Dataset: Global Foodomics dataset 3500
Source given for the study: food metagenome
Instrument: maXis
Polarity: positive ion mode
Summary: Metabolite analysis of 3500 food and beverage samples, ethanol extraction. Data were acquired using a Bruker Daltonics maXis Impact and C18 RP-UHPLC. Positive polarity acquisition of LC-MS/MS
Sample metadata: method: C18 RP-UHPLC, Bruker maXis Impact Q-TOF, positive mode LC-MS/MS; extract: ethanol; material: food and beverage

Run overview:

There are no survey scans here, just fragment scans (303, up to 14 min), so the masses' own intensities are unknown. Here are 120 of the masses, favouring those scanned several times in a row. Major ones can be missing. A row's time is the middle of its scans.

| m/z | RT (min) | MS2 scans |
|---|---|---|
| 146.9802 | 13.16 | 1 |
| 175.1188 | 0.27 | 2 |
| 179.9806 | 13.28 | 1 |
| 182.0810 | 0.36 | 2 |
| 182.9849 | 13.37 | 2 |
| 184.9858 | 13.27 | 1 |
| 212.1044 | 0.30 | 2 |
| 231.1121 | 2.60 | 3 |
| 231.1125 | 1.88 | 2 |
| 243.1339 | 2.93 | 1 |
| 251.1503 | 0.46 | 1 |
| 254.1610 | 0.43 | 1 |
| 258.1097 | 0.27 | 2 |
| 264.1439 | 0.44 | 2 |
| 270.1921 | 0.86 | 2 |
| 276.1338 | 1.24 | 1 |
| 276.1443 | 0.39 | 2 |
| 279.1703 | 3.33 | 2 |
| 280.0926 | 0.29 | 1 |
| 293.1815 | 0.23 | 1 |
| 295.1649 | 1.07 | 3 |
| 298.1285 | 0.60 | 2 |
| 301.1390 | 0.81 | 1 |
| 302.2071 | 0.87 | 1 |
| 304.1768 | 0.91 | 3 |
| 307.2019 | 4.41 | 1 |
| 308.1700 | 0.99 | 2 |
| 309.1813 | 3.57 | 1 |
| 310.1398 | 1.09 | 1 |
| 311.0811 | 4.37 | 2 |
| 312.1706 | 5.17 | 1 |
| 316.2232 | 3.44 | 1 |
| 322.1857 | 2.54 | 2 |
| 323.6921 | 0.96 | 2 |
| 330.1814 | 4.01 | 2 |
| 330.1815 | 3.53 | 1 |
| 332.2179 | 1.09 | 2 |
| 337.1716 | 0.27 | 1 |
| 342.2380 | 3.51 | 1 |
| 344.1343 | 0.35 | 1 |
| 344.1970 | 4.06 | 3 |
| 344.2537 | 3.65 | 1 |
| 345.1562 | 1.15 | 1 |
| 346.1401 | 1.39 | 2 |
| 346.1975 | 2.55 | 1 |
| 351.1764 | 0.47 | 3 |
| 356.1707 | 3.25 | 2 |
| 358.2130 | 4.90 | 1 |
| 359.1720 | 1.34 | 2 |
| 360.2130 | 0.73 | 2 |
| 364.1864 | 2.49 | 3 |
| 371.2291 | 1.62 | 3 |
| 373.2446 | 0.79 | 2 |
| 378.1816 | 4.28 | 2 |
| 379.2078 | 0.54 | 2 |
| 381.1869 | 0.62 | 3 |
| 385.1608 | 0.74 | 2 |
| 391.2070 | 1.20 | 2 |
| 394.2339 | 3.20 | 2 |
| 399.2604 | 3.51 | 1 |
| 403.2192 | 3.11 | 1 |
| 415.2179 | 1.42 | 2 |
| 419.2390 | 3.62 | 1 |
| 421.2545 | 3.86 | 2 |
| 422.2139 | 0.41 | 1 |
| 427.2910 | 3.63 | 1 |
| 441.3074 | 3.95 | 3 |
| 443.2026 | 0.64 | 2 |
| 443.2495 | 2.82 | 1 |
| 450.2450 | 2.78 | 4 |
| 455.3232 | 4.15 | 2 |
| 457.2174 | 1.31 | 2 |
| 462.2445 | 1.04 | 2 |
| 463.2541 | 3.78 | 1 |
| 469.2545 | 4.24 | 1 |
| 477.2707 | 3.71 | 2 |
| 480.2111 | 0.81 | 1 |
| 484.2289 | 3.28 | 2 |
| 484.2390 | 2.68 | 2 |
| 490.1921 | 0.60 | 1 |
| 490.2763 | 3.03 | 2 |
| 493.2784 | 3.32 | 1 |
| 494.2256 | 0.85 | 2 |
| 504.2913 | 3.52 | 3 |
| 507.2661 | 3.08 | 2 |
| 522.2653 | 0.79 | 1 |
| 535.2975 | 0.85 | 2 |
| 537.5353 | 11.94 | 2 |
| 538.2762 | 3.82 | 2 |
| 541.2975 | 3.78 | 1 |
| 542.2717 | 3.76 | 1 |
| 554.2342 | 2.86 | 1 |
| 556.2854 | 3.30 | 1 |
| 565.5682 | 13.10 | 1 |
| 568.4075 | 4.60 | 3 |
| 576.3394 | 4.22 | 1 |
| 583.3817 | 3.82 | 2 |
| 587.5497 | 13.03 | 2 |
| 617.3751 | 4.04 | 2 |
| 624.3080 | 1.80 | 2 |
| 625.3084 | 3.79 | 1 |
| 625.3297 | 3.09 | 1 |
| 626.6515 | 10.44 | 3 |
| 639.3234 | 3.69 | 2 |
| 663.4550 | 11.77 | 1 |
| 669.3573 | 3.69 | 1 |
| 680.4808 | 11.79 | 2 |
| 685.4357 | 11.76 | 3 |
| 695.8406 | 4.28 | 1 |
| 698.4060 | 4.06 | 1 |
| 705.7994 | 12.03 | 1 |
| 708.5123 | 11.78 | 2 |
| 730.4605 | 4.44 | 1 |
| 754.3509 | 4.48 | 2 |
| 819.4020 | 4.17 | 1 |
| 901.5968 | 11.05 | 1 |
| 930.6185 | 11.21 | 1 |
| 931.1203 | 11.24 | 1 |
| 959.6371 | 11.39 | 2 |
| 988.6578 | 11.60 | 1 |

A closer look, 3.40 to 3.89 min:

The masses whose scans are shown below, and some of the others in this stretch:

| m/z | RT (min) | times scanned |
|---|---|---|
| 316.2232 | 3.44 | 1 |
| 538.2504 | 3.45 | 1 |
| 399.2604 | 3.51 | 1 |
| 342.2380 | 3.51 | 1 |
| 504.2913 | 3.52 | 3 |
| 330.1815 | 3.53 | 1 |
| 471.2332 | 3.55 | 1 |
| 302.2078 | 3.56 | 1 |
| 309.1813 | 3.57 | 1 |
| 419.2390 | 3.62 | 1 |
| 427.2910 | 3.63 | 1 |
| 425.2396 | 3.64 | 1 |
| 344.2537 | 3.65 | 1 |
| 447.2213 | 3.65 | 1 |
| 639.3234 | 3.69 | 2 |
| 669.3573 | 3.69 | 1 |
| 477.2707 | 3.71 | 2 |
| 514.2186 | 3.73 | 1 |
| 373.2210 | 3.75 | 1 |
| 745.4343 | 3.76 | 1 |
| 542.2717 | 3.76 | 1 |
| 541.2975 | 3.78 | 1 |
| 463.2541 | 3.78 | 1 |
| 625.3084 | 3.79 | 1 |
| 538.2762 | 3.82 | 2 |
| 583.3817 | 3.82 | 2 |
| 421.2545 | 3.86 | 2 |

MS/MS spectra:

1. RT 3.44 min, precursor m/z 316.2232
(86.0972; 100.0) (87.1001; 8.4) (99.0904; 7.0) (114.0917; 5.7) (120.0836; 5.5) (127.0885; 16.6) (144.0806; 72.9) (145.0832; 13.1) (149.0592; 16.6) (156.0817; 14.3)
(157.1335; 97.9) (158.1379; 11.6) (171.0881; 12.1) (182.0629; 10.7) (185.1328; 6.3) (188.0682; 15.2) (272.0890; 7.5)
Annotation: Ion C15H30N3O4+, likely [M+H]+ of C15H29N3O4; structure open.
Fragment ions:
185.1328: C14H17+
157.1335: C8H17N2O+
149.0592: C9H9O2+
144.0806: C10H10N+
114.0917: C6H12NO+
86.0972: C5H12N+

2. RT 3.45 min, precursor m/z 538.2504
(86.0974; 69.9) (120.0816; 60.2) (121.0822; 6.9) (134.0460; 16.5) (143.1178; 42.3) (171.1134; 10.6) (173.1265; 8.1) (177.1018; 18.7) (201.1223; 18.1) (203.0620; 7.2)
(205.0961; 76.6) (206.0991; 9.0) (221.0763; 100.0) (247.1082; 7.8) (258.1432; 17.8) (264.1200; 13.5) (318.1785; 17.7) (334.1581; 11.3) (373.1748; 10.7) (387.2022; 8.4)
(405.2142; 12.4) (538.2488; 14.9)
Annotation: Ion C24H36N5O9+, likely [M+H]+ of C24H35N5O9; structure open. Class: Polypeptides.
Fragment ions:
538.2488: C24H36N5O9+ precursor
373.1748: C20H25N2O5+
334.1581: C8H24N5O9+
264.1200: C9H18N3O6+
258.1432: C11H20N3O4+
247.1082: C13H15N2O3+
221.0763: C7H13N2O6+
205.0961: C11H13N2O2+
201.1223: C9H17N2O3+
177.1018: C10H13N2O+
171.1134: C8H15N2O2+
143.1178: C7H15N2O+
134.0460: C5H4N5+
120.0816: C8H10N+

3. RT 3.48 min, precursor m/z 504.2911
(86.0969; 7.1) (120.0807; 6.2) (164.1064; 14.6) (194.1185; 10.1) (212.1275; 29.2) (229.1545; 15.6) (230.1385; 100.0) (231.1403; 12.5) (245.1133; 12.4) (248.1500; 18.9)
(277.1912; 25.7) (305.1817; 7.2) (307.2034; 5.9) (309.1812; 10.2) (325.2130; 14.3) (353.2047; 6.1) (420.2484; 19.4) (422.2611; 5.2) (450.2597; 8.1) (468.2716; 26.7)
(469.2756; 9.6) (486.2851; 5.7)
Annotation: Ion C23H42N3O9+, likely [M+H]+ of C23H41N3O9; structure open.
Fragment ions:
468.2716: C23H38N3O7+ (2 H2O lost)
450.2597: C23H36N3O6+ (3 H2O lost)
420.2484: C22H34N3O5+
325.2130: C17H29N2O4+
309.1812: C16H25N2O4+
277.1912: C16H25N2O2+
248.1500: C11H22NO5+
245.1133: C10H17N2O5+
230.1385: C11H20NO4+
229.1545: C11H21N2O3+
212.1275: C11H18NO3+
194.1185: C11H16NO2+
164.1064: C10H14NO+
120.0807: C8H10N+
86.0969: C5H12N+

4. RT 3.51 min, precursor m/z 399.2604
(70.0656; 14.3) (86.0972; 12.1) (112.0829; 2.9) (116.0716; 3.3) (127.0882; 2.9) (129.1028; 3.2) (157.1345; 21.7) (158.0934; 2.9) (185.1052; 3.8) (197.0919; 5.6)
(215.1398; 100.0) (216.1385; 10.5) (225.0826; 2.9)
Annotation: Ion C19H35N4O5+, likely [M+H]+ of C19H34N4O5; structure open.
Ranked candidates for C19H34N4O5 [M+H]+:
CCC(C)C(NC(=O)C(C)N)C(=O)N1CCCC1C(=O)NC(C(=O)O)C(C)C (in silico) 0.13
other 0.87
Fragment ions:
216.1385: C14H18NO+
215.1398: C10H19N2O3+
197.0919: C9H13N2O3+
86.0972: C5H12N+
70.0656: C4H8N+

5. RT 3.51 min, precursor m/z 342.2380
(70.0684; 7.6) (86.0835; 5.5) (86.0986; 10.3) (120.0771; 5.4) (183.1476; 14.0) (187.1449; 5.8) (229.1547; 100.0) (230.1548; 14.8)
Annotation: [M+H]+ of C17H31N3O4: diprotin A, CCC(C)C(N)C(=O)N1CCCC1C(=O)NC(C(=O)O)C(C)CC, or an isomer much like it.
Ranked candidates for C17H31N3O4 [M+H]+:
diprotin A, CCC(C)C(N)C(=O)N1CCCC1C(=O)NC(C(=O)O)C(C)CC 0.15
Leu-Pro-Ile, CCC(C)C(NC(=O)C1CCCN1C(=O)C(N)CC(C)C)C(=O)O 0.04
Ile-Pro-Leu, CCC(C)C(N)C(=O)N1CCCC1C(=O)NC(CC(C)C)C(=O)O 0.04
other 0.77
Fragment ions:
230.1548: C15H20NO+
229.1547: C11H21N2O3+
187.1449: C9H19N2O2+
120.0771: C3H10N3O2+

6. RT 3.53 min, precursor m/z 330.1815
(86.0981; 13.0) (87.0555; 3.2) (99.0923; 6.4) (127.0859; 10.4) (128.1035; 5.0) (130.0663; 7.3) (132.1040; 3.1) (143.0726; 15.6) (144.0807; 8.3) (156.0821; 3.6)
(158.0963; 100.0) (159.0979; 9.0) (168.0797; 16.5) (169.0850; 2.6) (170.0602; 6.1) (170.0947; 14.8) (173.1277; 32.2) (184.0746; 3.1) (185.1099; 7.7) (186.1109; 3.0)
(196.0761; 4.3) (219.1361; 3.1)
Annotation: Ion C18H24N3O3+, likely [M+H]+ of C18H23N3O3; structure open. Class: Harmala alkaloids.
Ranked candidates for C18H23N3O3 [M+H]+:
CC1NC(C(=O)NC(C(=O)O)C(C)C)Cc2c1[nH]c1ccccc21 (in silico) 0.22
other 0.78
Fragment ions:
196.0761: C13H10NO+
173.1277: C8H17N2O2+
170.0602: C11H8NO+
168.0797: C12H10N+
158.0963: C11H12N+
144.0807: C10H10N+
143.0726: C10H9N+•
127.0859: C6H11N2O+
99.0923: C5H11N2+

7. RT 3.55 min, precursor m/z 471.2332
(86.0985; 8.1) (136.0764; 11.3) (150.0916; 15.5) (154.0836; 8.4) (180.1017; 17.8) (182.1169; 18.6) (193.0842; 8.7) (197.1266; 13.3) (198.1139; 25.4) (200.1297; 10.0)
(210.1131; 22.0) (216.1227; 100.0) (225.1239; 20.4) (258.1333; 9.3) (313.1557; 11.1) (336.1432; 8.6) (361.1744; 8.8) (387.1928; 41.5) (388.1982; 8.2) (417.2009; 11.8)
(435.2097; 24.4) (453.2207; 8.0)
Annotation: Mass differences fit 2 H2O to 435.2097, 3 H2O to 417.2009. Low-mass fragments fit 150.0916 C9H12NO+, 136.0764 C8H10NO+.

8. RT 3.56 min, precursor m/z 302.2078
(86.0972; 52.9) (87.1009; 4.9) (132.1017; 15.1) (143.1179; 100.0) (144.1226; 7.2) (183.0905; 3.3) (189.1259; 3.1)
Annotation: Ion C14H28N3O4+, likely [M+H]+ of C14H27N3O4; structure open.
Ranked candidates for C14H27N3O4 [M+H]+:
Gly-Ile-Ile, CCC(C)C(NC(=O)C(NC(=O)CN)C(C)CC)C(=O)O 0.17
Gly-Leu-Ile, CCC(C)C(NC(=O)C(CC(C)C)NC(=O)CN)C(=O)O 0.05
Gly-Ile-Leu, CCC(C)C(NC(=O)CN)C(=O)NC(CC(C)C)C(=O)O 0.04
other 0.74
Fragment ions:
143.1179: C7H15N2O+
132.1017: C6H14NO2+
86.0972: C5H12N+

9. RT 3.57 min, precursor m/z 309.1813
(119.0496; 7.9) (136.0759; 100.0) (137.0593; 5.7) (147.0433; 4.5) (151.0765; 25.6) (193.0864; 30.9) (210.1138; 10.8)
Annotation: Ion C16H25N2O4+, likely [M+H]+ of C16H24N2O4; structure open. Class: Carboxylic acids and derivatives.
Ranked candidates for C16H24N2O4 [M+H]+:
CCOC(=O)C(Cc1ccc(O)cc1)NC(=O)C(N)C(C)C (in silico) 0.20
other 0.80
Fragment ions:
210.1138: C14H14N2+•
193.0864: C11H13O3+
147.0433: C9H7O2+
137.0593: C8H9O2+
136.0759: C8H10NO+
119.0496: C8H7O+

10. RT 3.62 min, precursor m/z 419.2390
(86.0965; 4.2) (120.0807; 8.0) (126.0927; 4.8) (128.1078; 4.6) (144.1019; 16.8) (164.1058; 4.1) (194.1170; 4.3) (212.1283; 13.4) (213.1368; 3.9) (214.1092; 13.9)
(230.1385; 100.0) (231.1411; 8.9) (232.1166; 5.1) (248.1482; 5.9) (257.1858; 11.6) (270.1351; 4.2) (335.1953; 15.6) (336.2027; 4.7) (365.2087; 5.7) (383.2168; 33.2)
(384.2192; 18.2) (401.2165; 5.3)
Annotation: Ion C19H35N2O8+, likely [M+H]+ of C19H34N2O8; structure open.
Fragment ions:
383.2168: C19H31N2O6+ (2 H2O lost)
365.2087: C19H29N2O5+ (3 H2O lost)
336.2027: C15H30NO7+ (C4H5NO lost)
335.1953: C18H27N2O4+
270.1351: C13H20NO5+
257.1858: C13H25N2O3+
248.1482: C11H22NO5+
232.1166: C10H18NO5+
230.1385: C11H20NO4+
214.1092: C13H14N2O+•
212.1283: C11H18NO3+
194.1170: C11H16NO2+
144.1019: C7H14NO2+
128.1078: C7H14NO+
120.0807: C8H10N+
86.0965: C5H12N+

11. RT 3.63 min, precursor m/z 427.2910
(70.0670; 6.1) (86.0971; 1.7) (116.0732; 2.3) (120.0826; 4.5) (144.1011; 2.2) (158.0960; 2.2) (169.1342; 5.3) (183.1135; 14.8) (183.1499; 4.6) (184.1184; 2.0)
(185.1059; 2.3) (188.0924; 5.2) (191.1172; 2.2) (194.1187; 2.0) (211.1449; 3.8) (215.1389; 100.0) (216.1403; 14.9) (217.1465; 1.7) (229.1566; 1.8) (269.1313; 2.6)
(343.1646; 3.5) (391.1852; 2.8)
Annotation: Ion C21H39N4O5+, likely [M+H]+ of C21H38N4O5; structure open.
Ranked candidates for C21H38N4O5 [M+H]+:
CC(C)CC(NC(=O)C(N)C(C)C)C(=O)N1CCCC1C(=O)NC(C(=O)O)C(C)C 0.20
CCC(C)C(NC(=O)C(N)C(C)C)C(=O)N1CCCC1C(=O)NC(C(=O)O)C(C)C (in silico) 0.08
other 0.72
Fragment ions:
215.1389: C10H19N2O3+
188.0924: C8H14NO4+
183.1499: C10H19N2O+
183.1135: C9H15N2O2+
169.1342: C9H17N2O+

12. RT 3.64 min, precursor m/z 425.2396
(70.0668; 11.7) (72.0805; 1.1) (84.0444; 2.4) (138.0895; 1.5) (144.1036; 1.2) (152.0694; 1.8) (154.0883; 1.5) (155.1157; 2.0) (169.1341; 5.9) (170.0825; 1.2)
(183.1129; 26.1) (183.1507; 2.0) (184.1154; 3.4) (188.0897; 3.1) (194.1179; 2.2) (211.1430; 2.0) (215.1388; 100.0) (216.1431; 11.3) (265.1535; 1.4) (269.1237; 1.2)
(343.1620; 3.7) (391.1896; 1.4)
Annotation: Ion C20H33N4O6+, likely [M+H]+ of C20H32N4O6; structure open. Class: Polypeptides.
Ranked candidates for C20H32N4O6 [M+H]+:
CC(C)C(NC(=O)C1CCCN1C(=O)C(NC(=O)C1CCC(=O)N1)C(C)C)C(=O)O (in silico) 0.16
other 0.84
Fragment ions:
215.1388: C10H19N2O3+
183.1129: C9H15N2O2+
169.1341: C9H17N2O+

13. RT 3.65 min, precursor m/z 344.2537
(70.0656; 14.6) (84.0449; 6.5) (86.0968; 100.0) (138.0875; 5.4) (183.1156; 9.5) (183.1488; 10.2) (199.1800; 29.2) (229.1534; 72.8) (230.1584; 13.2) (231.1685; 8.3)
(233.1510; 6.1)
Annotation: Ion C17H34N3O4+, likely [M+H]+ of C17H33N3O4; structure open.
Ranked candidates for C17H33N3O4 [M+H]+:
Leu-Leu-Val, CC(C)CC(N)C(=O)NC(CC(C)C)C(=O)NC(C(=O)O)C(C)C 0.08
Ile-Leu-Val, CCC(C)C(N)C(=O)NC(CC(C)C)C(=O)NC(C(=O)O)C(C)C 0.04
other 0.88
Fragment ions:
229.1534: C11H21N2O3+
199.1800: C11H23N2O+
183.1488: C10H19N2O+
138.0875: C3H12N3O3+
86.0968: C5H12N+
84.0449: C4H6NO+
70.0656: C4H8N+

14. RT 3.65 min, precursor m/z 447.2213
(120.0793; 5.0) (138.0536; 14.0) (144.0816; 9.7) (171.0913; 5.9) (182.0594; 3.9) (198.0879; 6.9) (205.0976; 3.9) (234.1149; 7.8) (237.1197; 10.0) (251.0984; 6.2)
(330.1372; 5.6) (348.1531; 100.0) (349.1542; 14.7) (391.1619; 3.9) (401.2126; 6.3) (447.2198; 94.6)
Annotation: Elutes with scan 12, and together they fit one molecule, C20H32N4O6, as [M+H]+ there and [M+Na]+ here. Going by this scan only: Low-mass fragments fit 171.0913 C11H11N2+, 144.0816 C10H10N+.

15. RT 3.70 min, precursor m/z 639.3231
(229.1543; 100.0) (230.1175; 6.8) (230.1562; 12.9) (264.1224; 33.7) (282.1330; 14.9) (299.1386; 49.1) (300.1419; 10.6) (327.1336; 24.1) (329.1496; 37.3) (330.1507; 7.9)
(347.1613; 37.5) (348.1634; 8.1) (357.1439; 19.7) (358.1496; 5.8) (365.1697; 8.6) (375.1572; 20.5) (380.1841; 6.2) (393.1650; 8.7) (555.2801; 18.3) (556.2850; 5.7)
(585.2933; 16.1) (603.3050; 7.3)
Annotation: Mass differences fit 3 H2O to 585.2933.

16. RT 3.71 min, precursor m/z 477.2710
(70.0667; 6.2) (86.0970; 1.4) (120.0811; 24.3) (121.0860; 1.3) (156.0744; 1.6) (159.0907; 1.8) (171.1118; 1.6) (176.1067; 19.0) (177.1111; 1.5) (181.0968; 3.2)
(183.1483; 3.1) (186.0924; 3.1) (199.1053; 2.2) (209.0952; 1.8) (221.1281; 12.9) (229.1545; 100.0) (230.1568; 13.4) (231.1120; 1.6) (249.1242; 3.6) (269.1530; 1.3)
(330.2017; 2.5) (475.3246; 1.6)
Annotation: Ion formula C24H37N4O6+; adduct and structure open.
Fragment ions:
229.1545: C11H21N2O3+
221.1281: C12H17N2O2+
176.1067: C11H14NO+
120.0811: C8H10N+

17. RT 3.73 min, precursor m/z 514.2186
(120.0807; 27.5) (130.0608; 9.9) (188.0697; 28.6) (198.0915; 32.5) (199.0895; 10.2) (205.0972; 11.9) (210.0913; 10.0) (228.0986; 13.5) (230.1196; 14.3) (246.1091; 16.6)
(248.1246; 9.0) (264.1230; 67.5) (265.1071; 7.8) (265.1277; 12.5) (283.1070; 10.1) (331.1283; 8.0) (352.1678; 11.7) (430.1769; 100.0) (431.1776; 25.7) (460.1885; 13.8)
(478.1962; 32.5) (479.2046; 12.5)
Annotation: Ion C26H32N3O8+, likely [M+H]+ of C26H31N3O8; structure open. Class: Carboxylic acids and derivatives.
Ranked candidates for C26H31N3O8 [M+H]+:
O=C(O)C(Cc1c[nH]c2ccccc12)NC(=O)C(Cc1ccccc1)NCC(=O)C(O)C(O)C(O)CO (in silico) 0.15
other 0.85
Fragment ions:
479.2046: C26H29N3O6+•
478.1962: C26H28N3O6+ (2 H2O lost)
460.1885: C26H26N3O5+ (3 H2O lost)
430.1769: C25H24N3O4+
352.1678: C25H22NO+
331.1283: C17H19N2O5+
283.1070: C16H15N2O3+
265.1071: C14H17O5+
264.1230: C14H18NO4+
248.1246: C9H18N3O5+
246.1091: C9H16N3O5+
228.0986: C9H14N3O4+
210.0913: C14H12NO+
205.0972: C11H13N2O2+
198.0915: C13H12NO+
188.0697: C11H10NO2+
130.0608: C4H8N3O2+
120.0807: C8H10N+

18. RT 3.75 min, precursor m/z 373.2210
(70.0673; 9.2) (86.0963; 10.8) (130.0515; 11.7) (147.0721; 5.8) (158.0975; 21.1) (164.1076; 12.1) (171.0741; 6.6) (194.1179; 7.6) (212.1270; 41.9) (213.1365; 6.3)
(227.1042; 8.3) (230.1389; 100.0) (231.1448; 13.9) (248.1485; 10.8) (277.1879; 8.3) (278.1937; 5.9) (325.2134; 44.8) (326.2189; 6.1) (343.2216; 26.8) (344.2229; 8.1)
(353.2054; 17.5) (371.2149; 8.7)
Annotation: Low-mass fragments fit 164.1076 C10H14NO+, 86.0963 C5H12N+.

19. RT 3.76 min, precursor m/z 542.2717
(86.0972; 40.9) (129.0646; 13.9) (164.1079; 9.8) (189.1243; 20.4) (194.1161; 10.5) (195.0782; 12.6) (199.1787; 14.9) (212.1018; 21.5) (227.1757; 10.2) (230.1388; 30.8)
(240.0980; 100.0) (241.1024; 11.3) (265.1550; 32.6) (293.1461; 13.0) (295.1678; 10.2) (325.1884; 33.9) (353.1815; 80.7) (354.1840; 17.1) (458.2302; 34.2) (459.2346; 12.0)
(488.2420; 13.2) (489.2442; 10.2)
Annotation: Low-mass fragments fit 164.1079 C10H14NO+, 86.0972 C5H12N+. Commonly read as 86.0972 (leucine or isoleucine immonium), though other structures fit.

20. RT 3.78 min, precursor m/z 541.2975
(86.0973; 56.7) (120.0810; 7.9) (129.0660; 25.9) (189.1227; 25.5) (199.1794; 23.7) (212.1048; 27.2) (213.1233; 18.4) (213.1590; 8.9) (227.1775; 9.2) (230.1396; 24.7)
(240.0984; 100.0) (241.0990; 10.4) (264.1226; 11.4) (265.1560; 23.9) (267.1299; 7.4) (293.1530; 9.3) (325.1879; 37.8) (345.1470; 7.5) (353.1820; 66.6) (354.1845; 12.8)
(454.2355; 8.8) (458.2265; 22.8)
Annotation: Ion formula probably C24H41N6O8+.
Fragment ions:
353.1820: C16H25N4O5+
325.1879: C15H25N4O4+
293.1530: C20H21O2+
267.1299: C8H19N4O6+
265.1560: C14H21N2O3+
240.0984: C10H14N3O4+
213.1590: C11H21N2O2+
213.1233: C10H17N2O3+
189.1227: C8H17N2O3+
129.0660: C5H9N2O2+
120.0810: C8H10N+
86.0973: C5H12N+

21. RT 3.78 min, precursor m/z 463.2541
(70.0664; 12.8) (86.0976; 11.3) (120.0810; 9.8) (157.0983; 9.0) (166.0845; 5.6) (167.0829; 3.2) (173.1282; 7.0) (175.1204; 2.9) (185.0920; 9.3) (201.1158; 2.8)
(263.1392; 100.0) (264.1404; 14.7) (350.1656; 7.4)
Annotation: Ion C23H35N4O6+, likely [M+H]+ of C23H34N4O6; structure open. Class: Polypeptides.
Ranked candidates for C23H34N4O6 [M+H]+:
CCC(C)C(N)C(=O)NC(CO)C(=O)N1CCCC1C(=O)NC(Cc1ccccc1)C(=O)O (in silico) 0.05
CC(C)CC(N)C(=O)NC(CO)C(=O)N1CCCC1C(=O)NC(Cc1ccccc1)C(=O)O (in silico) 0.05
other 0.90
Fragment ions:
263.1392: C14H19N2O3+
185.0920: C8H13N2O3+
173.1282: C8H17N2O2+
120.0810: C8H10N+

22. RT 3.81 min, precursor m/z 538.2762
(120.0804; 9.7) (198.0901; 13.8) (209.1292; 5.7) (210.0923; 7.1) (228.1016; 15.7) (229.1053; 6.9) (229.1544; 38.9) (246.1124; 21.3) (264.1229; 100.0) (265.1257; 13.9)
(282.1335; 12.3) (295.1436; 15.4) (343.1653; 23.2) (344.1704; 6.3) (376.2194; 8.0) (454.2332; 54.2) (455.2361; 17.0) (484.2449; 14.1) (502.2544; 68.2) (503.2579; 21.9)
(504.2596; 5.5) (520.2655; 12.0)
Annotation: Ion formula probably C26H40N3O9+.
Ranked candidates for C26H39N3O9 [M+H]+:
CC(C)CC(NC(=O)C1CCCN1C(=O)C(Cc1ccccc1)NCC(=O)C(O)C(O)C(O)CO)C(=O)O (in silico) 0.06
CCC(C)C(NC(=O)C1CCCN1C(=O)C(Cc1ccccc1)NCC(=O)C(O)C(O)C(O)CO)C(=O)O (in silico) 0.06
other 0.88
Fragment ions:
520.2655: C26H38N3O8+ (H2O lost)
502.2544: C26H36N3O7+ (2 H2O lost)
484.2449: C26H34N3O6+ (3 H2O lost)
454.2332: C25H32N3O5+
343.1653: C19H23N2O4+
295.1436: C18H19N2O2+
282.1335: C14H20NO5+
264.1229: C14H18NO4+
246.1124: C14H16NO3+
229.1544: C11H21N2O3+
228.1016: C14H14NO2+
210.0923: C14H12NO+
209.1292: C11H17N2O2+
198.0901: C13H12NO+
120.0804: C8H10N+

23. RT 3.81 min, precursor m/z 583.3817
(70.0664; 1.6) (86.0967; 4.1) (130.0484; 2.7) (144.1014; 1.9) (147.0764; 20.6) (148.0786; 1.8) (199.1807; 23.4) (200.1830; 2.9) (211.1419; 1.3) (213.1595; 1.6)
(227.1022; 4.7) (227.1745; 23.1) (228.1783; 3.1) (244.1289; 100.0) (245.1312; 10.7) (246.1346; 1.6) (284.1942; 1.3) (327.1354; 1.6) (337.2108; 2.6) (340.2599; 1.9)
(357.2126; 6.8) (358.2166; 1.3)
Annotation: Ion C28H51N6O7+, likely [M+H]+ of C28H50N6O7; structure open.
Ranked candidates for C28H50N6O7 [M+H]+:
CCC(C)C(N)C(=O)NC(C(=O)NC(C(=O)N1CCCC1C(=O)NC(CCC(N)=O)C(=O)O)C(C)CC)C(C)CC (in silico) 0.04
CCC(C)C(NC(=O)C(N)CC(C)C)C(=O)NC(C(=O)N1CCCC1C(=O)NC(CCC(N)=O)C(=O)O)C(C)CC (in silico) 0.03
CC(C)CC(N)C(=O)NC(CC(C)C)C(=O)NC(CC(C)C)C(=O)N1CCCC1C(=O)NC(CCC(N)=O)C(=O)O 0.03
other 0.90
Fragment ions:
357.2126: C16H29N4O5+
244.1289: C10H18N3O4+
227.1745: C12H23N2O2+
227.1022: C10H15N2O4+
199.1807: C11H23N2O+
147.0764: C5H11N2O3+
86.0967: C5H12N+

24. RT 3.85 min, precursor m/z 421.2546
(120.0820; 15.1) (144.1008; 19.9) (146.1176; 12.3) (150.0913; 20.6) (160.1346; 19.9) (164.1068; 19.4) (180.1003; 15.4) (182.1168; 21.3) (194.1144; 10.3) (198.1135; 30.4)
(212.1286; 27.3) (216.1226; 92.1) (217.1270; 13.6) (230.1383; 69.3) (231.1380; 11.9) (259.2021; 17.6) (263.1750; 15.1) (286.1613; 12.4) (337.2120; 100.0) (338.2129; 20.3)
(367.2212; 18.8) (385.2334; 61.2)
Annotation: Ion formula probably C19H37N2O8+.
Ranked candidates for C19H36N2O8 [M+H]+:
CCOC(=O)C(CC(C)C)NC(=O)C(NCC(=O)C(O)C(O)C(O)CO)C(C)C (in silico) 0.11
other 0.89
Fragment ions:
385.2334: C19H33N2O6+ (2 H2O lost)
367.2212: C19H31N2O5+ (3 H2O lost)
337.2120: C18H29N2O4+
259.2021: C13H27N2O3+
231.1380: C15H19O2+
230.1383: C11H20NO4+
216.1226: C10H18NO4+
212.1286: C11H18NO3+
198.1135: C10H16NO3+
182.1168: C10H16NO2+
164.1068: C10H14NO+
150.0913: C9H12NO+
146.1176: C7H16NO2+
144.1008: C7H14NO2+

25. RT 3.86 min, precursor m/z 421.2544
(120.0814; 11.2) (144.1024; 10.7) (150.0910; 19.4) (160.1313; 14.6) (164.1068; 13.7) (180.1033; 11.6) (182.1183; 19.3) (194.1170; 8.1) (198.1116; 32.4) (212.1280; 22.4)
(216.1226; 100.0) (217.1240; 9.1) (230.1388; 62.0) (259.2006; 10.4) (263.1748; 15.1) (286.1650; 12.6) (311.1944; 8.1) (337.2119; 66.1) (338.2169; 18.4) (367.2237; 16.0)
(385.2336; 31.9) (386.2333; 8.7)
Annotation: Ion formula probably C19H37N2O8+.
Ranked candidates for C19H36N2O8 [M+H]+:
CCOC(=O)C(CC(C)C)NC(=O)C(NCC(=O)C(O)C(O)C(O)CO)C(C)C (in silico) 0.11
other 0.89
Fragment ions:
385.2336: C19H33N2O6+ (2 H2O lost)
367.2237: C19H31N2O5+ (3 H2O lost)
337.2119: C18H29N2O4+
286.1650: C14H24NO5+
259.2006: C13H27N2O3+
230.1388: C11H20NO4+
216.1226: C10H18NO4+
212.1280: C11H18NO3+
198.1116: C10H16NO3+
194.1170: C11H16NO2+
182.1183: C10H16NO2+
164.1068: C10H14NO+
150.0910: C9H12NO+
144.1024: C7H14NO2+
120.0814: C8H10N+

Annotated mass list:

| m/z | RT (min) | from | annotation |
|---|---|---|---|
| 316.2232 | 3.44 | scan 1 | probably C15H29N3O4 [M+H]+ |
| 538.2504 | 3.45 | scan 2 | probably C24H35N5O9 [M+H]+ |
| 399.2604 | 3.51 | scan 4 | probably C19H34N4O5 [M+H]+ |
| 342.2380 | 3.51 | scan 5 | diprotin A or an isomer, C17H31N3O4 [M+H]+ |
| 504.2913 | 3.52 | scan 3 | probably C23H41N3O9 [M+H]+ |
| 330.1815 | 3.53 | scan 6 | probably C18H23N3O3 [M+H]+ |
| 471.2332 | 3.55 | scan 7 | not assigned |
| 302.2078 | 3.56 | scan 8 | probably C14H27N3O4 [M+H]+ |
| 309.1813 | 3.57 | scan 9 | probably C16H24N2O4 [M+H]+ |
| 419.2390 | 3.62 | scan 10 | probably C19H34N2O8 [M+H]+ |
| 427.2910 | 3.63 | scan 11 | probably C21H38N4O5 [M+H]+ |
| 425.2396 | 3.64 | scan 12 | probably C20H32N4O6 [M+H]+ |
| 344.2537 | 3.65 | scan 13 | probably C17H33N3O4 [M+H]+ |
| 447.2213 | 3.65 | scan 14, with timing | probably [M+Na]+ of the molecule that gives 425.2396 (C20H32N4O6) |
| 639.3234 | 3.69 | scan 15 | not assigned |
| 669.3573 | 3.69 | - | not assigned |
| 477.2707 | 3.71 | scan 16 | C24H37N4O6+ |
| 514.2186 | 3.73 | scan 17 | probably C26H31N3O8 [M+H]+ |
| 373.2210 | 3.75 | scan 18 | not assigned |
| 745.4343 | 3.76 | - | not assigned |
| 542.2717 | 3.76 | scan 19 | not assigned |
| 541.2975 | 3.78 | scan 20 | tentatively C24H41N6O8+ |
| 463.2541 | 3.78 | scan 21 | probably C23H34N4O6 [M+H]+ |
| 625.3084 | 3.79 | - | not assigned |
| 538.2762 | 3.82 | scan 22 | tentatively C26H40N3O9+ |
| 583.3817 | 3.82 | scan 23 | probably C28H50N6O7 [M+H]+ |
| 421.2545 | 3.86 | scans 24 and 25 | tentatively C19H37N2O8+ |

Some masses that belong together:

- At 3.64 min, 2 masses probably come from one molecule, C20H32N4O6: 425.2396 [M+H]+ and 447.2213 [M+Na]+.